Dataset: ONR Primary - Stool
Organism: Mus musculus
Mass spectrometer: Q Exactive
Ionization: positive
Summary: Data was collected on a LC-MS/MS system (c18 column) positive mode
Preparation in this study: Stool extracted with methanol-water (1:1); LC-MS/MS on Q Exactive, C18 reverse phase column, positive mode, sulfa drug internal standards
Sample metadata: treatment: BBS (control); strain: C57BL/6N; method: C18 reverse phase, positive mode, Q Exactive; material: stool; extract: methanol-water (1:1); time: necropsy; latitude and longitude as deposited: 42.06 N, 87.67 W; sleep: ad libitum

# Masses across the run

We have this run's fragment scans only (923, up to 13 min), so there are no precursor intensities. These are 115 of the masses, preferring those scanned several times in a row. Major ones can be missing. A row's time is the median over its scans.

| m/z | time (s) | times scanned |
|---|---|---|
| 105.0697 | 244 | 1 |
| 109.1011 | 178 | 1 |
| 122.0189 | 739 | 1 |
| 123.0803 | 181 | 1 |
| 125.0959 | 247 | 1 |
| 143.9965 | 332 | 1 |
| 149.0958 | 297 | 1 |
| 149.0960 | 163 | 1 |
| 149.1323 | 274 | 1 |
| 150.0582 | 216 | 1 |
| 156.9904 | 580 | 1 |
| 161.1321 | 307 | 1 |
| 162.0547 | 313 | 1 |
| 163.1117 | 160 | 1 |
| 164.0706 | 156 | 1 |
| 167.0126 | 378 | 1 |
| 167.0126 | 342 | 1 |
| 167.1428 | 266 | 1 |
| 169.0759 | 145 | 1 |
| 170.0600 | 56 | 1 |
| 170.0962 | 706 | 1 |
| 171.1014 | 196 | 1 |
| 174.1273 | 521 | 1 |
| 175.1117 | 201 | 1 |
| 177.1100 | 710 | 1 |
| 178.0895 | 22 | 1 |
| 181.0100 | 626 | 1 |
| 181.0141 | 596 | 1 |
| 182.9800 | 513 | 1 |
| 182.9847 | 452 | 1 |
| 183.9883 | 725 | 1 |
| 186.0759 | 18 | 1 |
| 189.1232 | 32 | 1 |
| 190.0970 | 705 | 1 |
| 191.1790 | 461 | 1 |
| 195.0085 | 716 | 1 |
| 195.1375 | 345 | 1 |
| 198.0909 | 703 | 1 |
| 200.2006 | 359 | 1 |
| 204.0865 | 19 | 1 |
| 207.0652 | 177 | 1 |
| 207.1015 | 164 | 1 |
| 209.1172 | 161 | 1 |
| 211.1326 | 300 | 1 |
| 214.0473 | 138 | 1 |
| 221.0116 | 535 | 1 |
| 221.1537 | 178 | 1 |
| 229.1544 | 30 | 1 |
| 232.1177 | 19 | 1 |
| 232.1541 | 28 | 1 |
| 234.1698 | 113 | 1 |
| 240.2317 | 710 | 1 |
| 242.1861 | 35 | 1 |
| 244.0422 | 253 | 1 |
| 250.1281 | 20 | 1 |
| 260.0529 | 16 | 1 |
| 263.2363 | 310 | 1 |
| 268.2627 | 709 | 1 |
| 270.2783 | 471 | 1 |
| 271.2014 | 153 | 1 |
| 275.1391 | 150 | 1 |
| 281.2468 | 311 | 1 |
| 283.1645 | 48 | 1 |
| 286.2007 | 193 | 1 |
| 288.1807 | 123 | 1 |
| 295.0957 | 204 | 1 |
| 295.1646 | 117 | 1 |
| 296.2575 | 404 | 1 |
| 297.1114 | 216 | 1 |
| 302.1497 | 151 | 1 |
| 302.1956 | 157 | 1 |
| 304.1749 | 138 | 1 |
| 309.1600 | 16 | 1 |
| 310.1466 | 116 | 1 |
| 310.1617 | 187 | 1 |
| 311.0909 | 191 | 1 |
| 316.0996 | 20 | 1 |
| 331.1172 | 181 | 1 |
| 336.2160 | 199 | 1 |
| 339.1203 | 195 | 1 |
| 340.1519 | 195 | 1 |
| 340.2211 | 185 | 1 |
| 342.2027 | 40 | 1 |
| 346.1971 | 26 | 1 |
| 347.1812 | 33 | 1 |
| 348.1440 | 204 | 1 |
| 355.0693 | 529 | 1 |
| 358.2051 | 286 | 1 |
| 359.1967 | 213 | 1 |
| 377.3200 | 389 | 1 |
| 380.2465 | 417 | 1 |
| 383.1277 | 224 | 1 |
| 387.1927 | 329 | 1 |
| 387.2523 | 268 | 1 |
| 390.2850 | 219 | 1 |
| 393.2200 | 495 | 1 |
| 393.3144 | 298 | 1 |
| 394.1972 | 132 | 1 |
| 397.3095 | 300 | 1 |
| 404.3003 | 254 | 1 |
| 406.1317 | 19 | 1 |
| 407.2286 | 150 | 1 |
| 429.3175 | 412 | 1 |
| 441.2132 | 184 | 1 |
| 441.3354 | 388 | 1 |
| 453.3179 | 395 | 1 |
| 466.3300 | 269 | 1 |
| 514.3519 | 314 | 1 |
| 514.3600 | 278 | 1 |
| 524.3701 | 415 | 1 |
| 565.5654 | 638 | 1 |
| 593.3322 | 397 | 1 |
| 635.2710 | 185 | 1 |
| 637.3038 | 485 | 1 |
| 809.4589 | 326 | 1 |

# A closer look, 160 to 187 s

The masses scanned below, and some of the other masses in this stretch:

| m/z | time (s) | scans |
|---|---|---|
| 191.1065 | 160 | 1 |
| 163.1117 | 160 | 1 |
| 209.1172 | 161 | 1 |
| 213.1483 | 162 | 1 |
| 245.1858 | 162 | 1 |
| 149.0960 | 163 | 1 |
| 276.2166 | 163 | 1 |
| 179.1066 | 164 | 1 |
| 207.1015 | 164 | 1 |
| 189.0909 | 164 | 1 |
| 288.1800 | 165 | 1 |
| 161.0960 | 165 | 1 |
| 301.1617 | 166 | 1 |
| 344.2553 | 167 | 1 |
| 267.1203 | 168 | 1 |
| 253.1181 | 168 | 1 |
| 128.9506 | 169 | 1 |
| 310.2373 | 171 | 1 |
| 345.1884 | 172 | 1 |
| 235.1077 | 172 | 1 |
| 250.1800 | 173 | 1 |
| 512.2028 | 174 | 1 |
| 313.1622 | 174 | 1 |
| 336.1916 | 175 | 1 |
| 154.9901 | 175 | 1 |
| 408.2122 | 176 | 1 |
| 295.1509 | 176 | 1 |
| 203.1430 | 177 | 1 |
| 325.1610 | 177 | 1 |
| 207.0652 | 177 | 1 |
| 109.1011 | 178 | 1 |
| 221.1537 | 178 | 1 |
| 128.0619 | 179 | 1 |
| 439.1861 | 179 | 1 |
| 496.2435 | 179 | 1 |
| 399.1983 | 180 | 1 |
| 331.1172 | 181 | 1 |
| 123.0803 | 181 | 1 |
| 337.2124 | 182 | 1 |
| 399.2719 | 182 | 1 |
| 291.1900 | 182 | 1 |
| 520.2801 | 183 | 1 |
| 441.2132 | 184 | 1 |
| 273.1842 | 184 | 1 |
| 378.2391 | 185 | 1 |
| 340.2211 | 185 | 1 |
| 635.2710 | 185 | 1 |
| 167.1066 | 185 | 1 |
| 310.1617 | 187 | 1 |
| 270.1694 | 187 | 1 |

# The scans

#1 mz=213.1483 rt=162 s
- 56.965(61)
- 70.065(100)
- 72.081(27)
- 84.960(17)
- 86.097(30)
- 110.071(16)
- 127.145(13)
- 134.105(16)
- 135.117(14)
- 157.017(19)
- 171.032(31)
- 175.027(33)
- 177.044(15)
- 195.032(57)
Small ions: 135.117 C10H15+.

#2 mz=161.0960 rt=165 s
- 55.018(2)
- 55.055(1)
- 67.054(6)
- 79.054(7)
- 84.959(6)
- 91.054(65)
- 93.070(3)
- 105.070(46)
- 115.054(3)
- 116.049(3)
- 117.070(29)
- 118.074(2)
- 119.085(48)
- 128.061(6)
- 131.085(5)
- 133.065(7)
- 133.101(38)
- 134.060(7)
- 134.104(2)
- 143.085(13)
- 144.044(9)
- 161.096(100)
Composition C11H13O+; not identified further. (p = 1.00).
Peak assignments:
67.054: C5H7+ loss of C6H6O
79.054: C6H7+ loss of C5H6O
91.054: C7H7+ loss of C4H6O
93.070: C7H9+ loss of C4H4O
105.070: C8H9+ loss of C3H4O
117.070: C9H9+ loss of C2H4O
119.085: C9H11+ loss of C2H2O
131.085: C10H11+ loss of CH2O
133.065: C9H9O+ loss of C2H4
133.101: C10H13+ loss of CO
143.085: C11H11+ loss of H2O
161.096: C11H13O+ precursor

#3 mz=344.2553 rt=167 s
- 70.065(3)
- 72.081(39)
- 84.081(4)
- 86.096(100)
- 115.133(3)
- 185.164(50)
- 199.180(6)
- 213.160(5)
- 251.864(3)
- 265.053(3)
Likely formula C17H33N3O4 ([M+H]+, ion C17H34N3O4+). (p = 0.98).
Chance of each structure for C17H33N3O4 [M+H]+:
0.06 Val-Ile-Ile, CCC(C)C(NC(=O)C(NC(=O)C(N)C(C)C)C(C)CC)C(=O)O
0.04 Val-Ile-Leu, CCC(C)C(NC(=O)C(N)C(C)C)C(=O)NC(CC(C)C)C(=O)O
0.03 Val-Leu-Ile, CCC(C)C(NC(=O)C(CC(C)C)NC(=O)C(N)C(C)C)C(=O)O
0.87 other
Peak assignments:
72.081: C4H10N+
86.096: C5H12N+
185.164: C10H21N2O+
199.180: C11H23N2O+
213.160: C11H21N2O2+

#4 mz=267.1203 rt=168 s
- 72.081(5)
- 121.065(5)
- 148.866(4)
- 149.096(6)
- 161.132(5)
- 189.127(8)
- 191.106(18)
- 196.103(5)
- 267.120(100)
Small ions: 72.081 C4H10N+.

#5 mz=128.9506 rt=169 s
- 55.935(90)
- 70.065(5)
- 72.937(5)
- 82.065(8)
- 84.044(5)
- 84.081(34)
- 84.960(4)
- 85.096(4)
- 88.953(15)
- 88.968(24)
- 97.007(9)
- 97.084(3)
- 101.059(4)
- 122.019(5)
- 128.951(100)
Likely inorganic or metal-containing ion. (p = 0.80)

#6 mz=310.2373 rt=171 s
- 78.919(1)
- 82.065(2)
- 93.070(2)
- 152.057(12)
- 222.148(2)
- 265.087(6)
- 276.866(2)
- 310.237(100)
Composition C18H32NO3+; not identified further. A better scan would help confirm this.

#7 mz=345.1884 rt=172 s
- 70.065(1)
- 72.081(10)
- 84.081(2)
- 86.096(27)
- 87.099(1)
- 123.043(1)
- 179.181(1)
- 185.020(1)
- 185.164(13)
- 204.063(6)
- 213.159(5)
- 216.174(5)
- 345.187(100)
Small ions: 86.096 C5H12N+, 84.081 C5H10N+, 72.081 C4H10N+. Possible markers: 86.096 (leucine or isoleucine immonium).

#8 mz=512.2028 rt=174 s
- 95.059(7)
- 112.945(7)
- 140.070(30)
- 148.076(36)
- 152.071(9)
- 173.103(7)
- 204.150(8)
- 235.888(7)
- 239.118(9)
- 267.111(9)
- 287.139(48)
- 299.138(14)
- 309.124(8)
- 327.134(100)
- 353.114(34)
Best ion formula, uncertain: C26H30N3O8+. (p = 0.75).
Peak assignments:
140.070: C7H10NO2+
148.076: C9H10NO+
152.071: C8H10NO2+
204.150: C12H18N3+
239.118: C15H15N2O+
287.139: C16H19N2O3+
299.138: C17H19N2O3+
309.124: C18H17N2O3+
327.134: C18H19N2O4+
353.114: C19H17N2O5+

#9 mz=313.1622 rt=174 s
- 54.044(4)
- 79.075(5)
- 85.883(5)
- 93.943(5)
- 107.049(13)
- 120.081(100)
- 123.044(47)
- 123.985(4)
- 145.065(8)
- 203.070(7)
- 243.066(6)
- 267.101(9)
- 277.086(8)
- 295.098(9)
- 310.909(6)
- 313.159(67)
Small ions: 120.081 C8H10N+. Possible markers: 120.081 (phenylalanine immonium).

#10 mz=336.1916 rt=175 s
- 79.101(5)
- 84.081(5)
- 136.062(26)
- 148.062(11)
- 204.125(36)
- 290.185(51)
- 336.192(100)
Likely formula C17H25N3O4 ([M+H]+, ion C17H26N3O4+). A better scan would help confirm this. (p = 0.78).
Chance of each structure for C17H25N3O4 [M+H]+:
0.42 Ile-Gly-Phe, CCC(C)C(N)C(=O)NCC(=O)NC(Cc1ccccc1)C(=O)O
0.11 Leu-Gly-Phe, CC(C)CC(N)C(=O)NCC(=O)NC(Cc1ccccc1)C(=O)O
0.47 other
Peak assignments:
84.081: C5H10N+
148.062: C8H8N2O+•
204.125: C12H16N2O+•
290.185: C16H24N3O2+ loss of CH2O2
336.192: C17H26N3O4+ precursor

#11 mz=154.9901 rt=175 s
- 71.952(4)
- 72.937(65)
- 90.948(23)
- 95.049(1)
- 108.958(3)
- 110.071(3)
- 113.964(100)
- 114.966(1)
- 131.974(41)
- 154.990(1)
Likely inorganic or metal-containing ion. (p = 0.80)

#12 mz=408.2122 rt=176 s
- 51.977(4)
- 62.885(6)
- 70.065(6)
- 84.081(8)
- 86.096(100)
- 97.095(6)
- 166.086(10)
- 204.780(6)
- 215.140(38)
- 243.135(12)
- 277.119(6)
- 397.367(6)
[M+H]+ of C20H29N3O6; a weak lead is Ile-Glu-Phe, CCC(C)C(N)C(=O)NC(CCC(=O)O)C(=O)NC(Cc1ccccc1)C(=O)O or something close to it. (p = 0.52).
Chance of each structure for C20H29N3O6 [M+H]+:
0.34 Ile-Glu-Phe, CCC(C)C(N)C(=O)NC(CCC(=O)O)C(=O)NC(Cc1ccccc1)C(=O)O
0.09 Leu-Glu-Phe, CC(C)CC(N)C(=O)NC(CCC(=O)O)C(=O)NC(Cc1ccccc1)C(=O)O
0.04 Glu-Ile-Phe, CCC(C)C(NC(=O)C(N)CCC(=O)O)C(=O)NC(Cc1ccccc1)C(=O)O
0.53 other
Peak assignments:
70.065: C4H8N+
84.081: C5H10N+
86.096: C5H12N+
166.086: C9H12NO2+
215.140: C10H19N2O3+
243.135: C11H19N2O4+
277.119: C14H17N2O4+

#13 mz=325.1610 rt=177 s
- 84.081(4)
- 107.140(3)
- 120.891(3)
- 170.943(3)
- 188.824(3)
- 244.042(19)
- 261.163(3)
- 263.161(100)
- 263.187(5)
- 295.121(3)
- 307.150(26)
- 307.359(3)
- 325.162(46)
Best ion formula, uncertain: C15H26NaO6+. This ion alone may not settle the call. (p = 0.82).
Peak assignments:
263.161: C14H24NaO3+ loss of CH2O3
307.150: C15H24NaO5+ loss of H2O
325.162: C15H26NaO6+ precursor

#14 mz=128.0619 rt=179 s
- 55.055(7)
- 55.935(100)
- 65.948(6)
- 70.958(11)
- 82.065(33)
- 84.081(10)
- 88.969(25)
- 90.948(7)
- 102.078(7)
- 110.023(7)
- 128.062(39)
Likely inorganic or metal-containing ion. A better scan would help confirm this. (p = 0.78)

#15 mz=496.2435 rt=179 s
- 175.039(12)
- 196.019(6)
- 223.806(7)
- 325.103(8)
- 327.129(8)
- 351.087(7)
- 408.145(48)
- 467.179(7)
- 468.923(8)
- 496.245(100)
Best ion formula, uncertain: C27H34N3O6+. (p = 0.66).
Chance of each structure for C27H33N3O6 [M+H]+:
0.09 COc1ccc2cc1Oc1cc(cc(OC)c1O)C=CC(=O)NCCCCNCCCNC(=O)C=C2
0.03 COc1cc2cc(OC)c1C=CC(=O)NCCCCNCCCNC(=O)C=Cc1ccc(O)c(c1)O2
0.88 other
Peak assignments:
175.039: C10H7O3+
351.087: C20H15O6+
408.145: C23H22NO6+ loss of C4H12N2
496.245: C27H34N3O6+ precursor

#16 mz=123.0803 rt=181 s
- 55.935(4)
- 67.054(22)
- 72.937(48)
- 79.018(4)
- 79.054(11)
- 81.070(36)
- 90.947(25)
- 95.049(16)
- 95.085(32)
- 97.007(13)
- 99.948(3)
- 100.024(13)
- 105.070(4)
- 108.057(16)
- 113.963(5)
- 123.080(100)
Composition C8H11O+; not identified further. (p = 1.00).
Peak assignments:
67.054: C5H7+ loss of C3H4O
79.018: C5H3O+ loss of C3H8
79.054: C6H7+ loss of C2H4O
81.070: C6H9+ loss of C2H2O
95.049: C6H7O+ loss of C2H4
95.085: C7H11+ loss of CO
105.070: C8H9+ loss of H2O
108.057: C7H8O+•
123.080: C8H11O+ precursor

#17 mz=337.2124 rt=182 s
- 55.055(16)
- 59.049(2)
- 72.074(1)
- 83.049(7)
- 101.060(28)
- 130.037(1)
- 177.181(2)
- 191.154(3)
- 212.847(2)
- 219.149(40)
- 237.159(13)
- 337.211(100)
Best ion formula, uncertain: C18H29N2O4+. A better scan would help confirm this. (p = 0.71).
Peak assignments:
55.055: C4H7+
59.049: C3H7O+
83.049: C5H7O+
101.060: C5H9O2+
191.154: C12H19N2+
219.149: C13H19N2O+
237.159: C13H21N2O2+
337.211: C18H29N2O4+ precursor

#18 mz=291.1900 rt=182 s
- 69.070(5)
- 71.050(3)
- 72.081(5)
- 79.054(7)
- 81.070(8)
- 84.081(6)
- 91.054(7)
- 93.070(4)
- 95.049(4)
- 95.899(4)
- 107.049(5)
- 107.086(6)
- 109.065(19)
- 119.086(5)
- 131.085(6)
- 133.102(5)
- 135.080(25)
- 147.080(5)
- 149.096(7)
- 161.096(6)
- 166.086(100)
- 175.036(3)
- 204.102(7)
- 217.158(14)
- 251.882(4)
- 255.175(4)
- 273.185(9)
Small ions: 131.085 C10H11+, 107.086 C8H11+, 91.054 C7H7+, 84.081 C5H10N+, 81.070 C6H9+, 79.054 C6H7+.

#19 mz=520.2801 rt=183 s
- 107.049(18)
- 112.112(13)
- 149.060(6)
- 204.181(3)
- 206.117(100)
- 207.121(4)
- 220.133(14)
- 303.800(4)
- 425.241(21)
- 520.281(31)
Best ion formula, uncertain: C30H38N3O5+. A better scan would help confirm this. (p = 0.83).
Peak assignments:
107.049: C7H7O+
112.112: C7H14N+
149.060: C9H9O2+
206.117: C12H16NO2+
220.133: C13H18NO2+
425.241: C25H33N2O4+ loss of C5H5NO
520.281: C30H38N3O5+ precursor

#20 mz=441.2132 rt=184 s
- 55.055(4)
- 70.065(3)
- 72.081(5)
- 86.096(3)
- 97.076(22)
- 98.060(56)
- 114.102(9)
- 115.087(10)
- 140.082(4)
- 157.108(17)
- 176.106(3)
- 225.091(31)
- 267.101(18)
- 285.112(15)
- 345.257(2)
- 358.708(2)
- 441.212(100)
Likely formula C23H28N4O5 ([M+H]+, ion C23H29N4O5+). (p = 0.76).
Chance of each structure for C23H28N4O5 [M+H]+:
0.13 N=C(N)NCCCCNC(=O)C1c2cc(CCC(=O)O)ccc2OC1c1ccc(O)cc1 (in silico)
0.03 N=C(N)NCCCCNC(=O)C1C(c2ccc(O)cc2)C(C(=O)O)C1c1ccc(O)cc1 (in silico)
0.84 other
Peak assignments:
55.055: C4H7+
70.065: C4H8N+
72.081: C4H10N+
86.096: C5H12N+
97.076: C5H9N2+
98.060: C5H8NO+
114.102: C5H12N3+
115.087: C5H11N2O+
140.082: C6H10N3O+
157.108: C6H13N4O+
225.091: C15H13O2+
267.101: C17H15O3+
285.112: C17H17O4+
441.212: C23H29N4O5+ precursor

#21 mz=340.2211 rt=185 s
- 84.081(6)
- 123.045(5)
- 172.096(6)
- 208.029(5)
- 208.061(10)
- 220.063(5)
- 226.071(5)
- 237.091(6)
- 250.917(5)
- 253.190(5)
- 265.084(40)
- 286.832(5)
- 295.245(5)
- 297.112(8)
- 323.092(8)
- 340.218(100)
Small ions: 123.045 C7H7O2+, 84.081 C5H10N+.

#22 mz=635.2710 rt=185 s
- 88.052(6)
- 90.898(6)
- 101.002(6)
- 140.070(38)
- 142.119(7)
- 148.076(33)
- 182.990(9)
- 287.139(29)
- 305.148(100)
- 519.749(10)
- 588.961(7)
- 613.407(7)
Likely formula C31H40N2O12 ([M+H]+, ion C31H41N2O12+). The selected precursor is its M+2 isotope peak. (p = 0.72)

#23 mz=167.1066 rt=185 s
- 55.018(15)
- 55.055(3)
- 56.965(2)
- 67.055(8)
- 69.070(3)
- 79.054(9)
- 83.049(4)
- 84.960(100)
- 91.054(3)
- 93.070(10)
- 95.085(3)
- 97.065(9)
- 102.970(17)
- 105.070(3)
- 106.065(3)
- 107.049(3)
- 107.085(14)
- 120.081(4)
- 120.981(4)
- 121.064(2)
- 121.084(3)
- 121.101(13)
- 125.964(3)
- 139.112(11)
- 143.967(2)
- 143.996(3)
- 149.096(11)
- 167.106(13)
Composition C10H15O2+; not identified further. Much of the strong signal is not assigned to this ion.

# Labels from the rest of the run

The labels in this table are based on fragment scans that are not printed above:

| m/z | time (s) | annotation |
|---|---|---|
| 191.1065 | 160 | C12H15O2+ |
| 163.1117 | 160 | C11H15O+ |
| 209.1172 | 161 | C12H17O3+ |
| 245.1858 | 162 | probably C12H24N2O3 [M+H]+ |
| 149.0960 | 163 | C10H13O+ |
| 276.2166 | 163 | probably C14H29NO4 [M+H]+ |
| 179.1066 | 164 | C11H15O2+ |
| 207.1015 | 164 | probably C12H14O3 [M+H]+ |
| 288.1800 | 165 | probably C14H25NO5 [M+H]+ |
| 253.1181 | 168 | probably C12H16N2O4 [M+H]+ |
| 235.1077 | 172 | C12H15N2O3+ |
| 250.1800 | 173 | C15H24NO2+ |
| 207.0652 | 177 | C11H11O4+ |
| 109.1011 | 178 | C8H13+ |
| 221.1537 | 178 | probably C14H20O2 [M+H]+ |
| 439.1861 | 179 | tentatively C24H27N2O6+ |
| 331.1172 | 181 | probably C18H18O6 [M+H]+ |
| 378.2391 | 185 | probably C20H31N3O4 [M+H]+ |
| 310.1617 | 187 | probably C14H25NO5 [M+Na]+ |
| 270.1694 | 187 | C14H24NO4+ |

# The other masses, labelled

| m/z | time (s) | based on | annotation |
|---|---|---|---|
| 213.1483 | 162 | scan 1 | unknown |
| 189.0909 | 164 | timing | probably [M+H-H2O]+ of the molecule that gives 207.1015 (C12H14O3) |
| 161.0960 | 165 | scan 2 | C11H13O+ |
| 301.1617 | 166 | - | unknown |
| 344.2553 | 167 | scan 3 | probably C17H33N3O4 [M+H]+ |
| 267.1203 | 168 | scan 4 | unknown |
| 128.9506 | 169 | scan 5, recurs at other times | probably an inorganic or metal-containing ion (perhaps background, or a peak's tail) |
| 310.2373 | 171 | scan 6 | probably C18H32NO3+ |
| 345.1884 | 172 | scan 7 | unknown |
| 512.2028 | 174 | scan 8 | tentatively C26H30N3O8+ |
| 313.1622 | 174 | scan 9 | unknown |
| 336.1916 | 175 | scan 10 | probably C17H25N3O4 [M+H]+ |
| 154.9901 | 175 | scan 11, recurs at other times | probably an inorganic or metal-containing ion (perhaps background, or a peak's tail) |
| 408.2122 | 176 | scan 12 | tentatively Ile-Glu-Phe or an isomer, C20H29N3O6 [M+H]+ |
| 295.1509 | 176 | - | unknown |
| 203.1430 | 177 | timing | probably [M+H-H2O]+ of the molecule that gives 221.1537 (C14H20O2) |
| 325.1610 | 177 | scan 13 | tentatively C15H26NaO6+ |
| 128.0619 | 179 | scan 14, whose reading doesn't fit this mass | unknown |
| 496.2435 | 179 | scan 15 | tentatively C27H34N3O6+ |
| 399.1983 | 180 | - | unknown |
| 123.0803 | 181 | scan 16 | C8H11O+ |
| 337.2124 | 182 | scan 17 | tentatively C18H29N2O4+ |
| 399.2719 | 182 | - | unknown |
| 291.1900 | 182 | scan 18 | unknown |
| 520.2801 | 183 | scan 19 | tentatively C30H38N3O5+ |
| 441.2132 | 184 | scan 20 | probably C23H28N4O5 [M+H]+ |
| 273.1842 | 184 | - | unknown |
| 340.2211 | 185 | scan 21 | unknown |
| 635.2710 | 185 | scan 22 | perhaps an isotope peak of C31H41N2O12+ |
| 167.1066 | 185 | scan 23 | probably C10H15O2+ (the spectrum may be mixed) |

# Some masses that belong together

- At 164 s, 2 masses probably come from one molecule, C12H14O3: 207.1015 [M+H]+ and 189.0909 [M+H-H2O]+.
- At 178 s, 2 masses probably come from one molecule, C14H20O2: 221.1537 [M+H]+ and 203.1430 [M+H-H2O]+.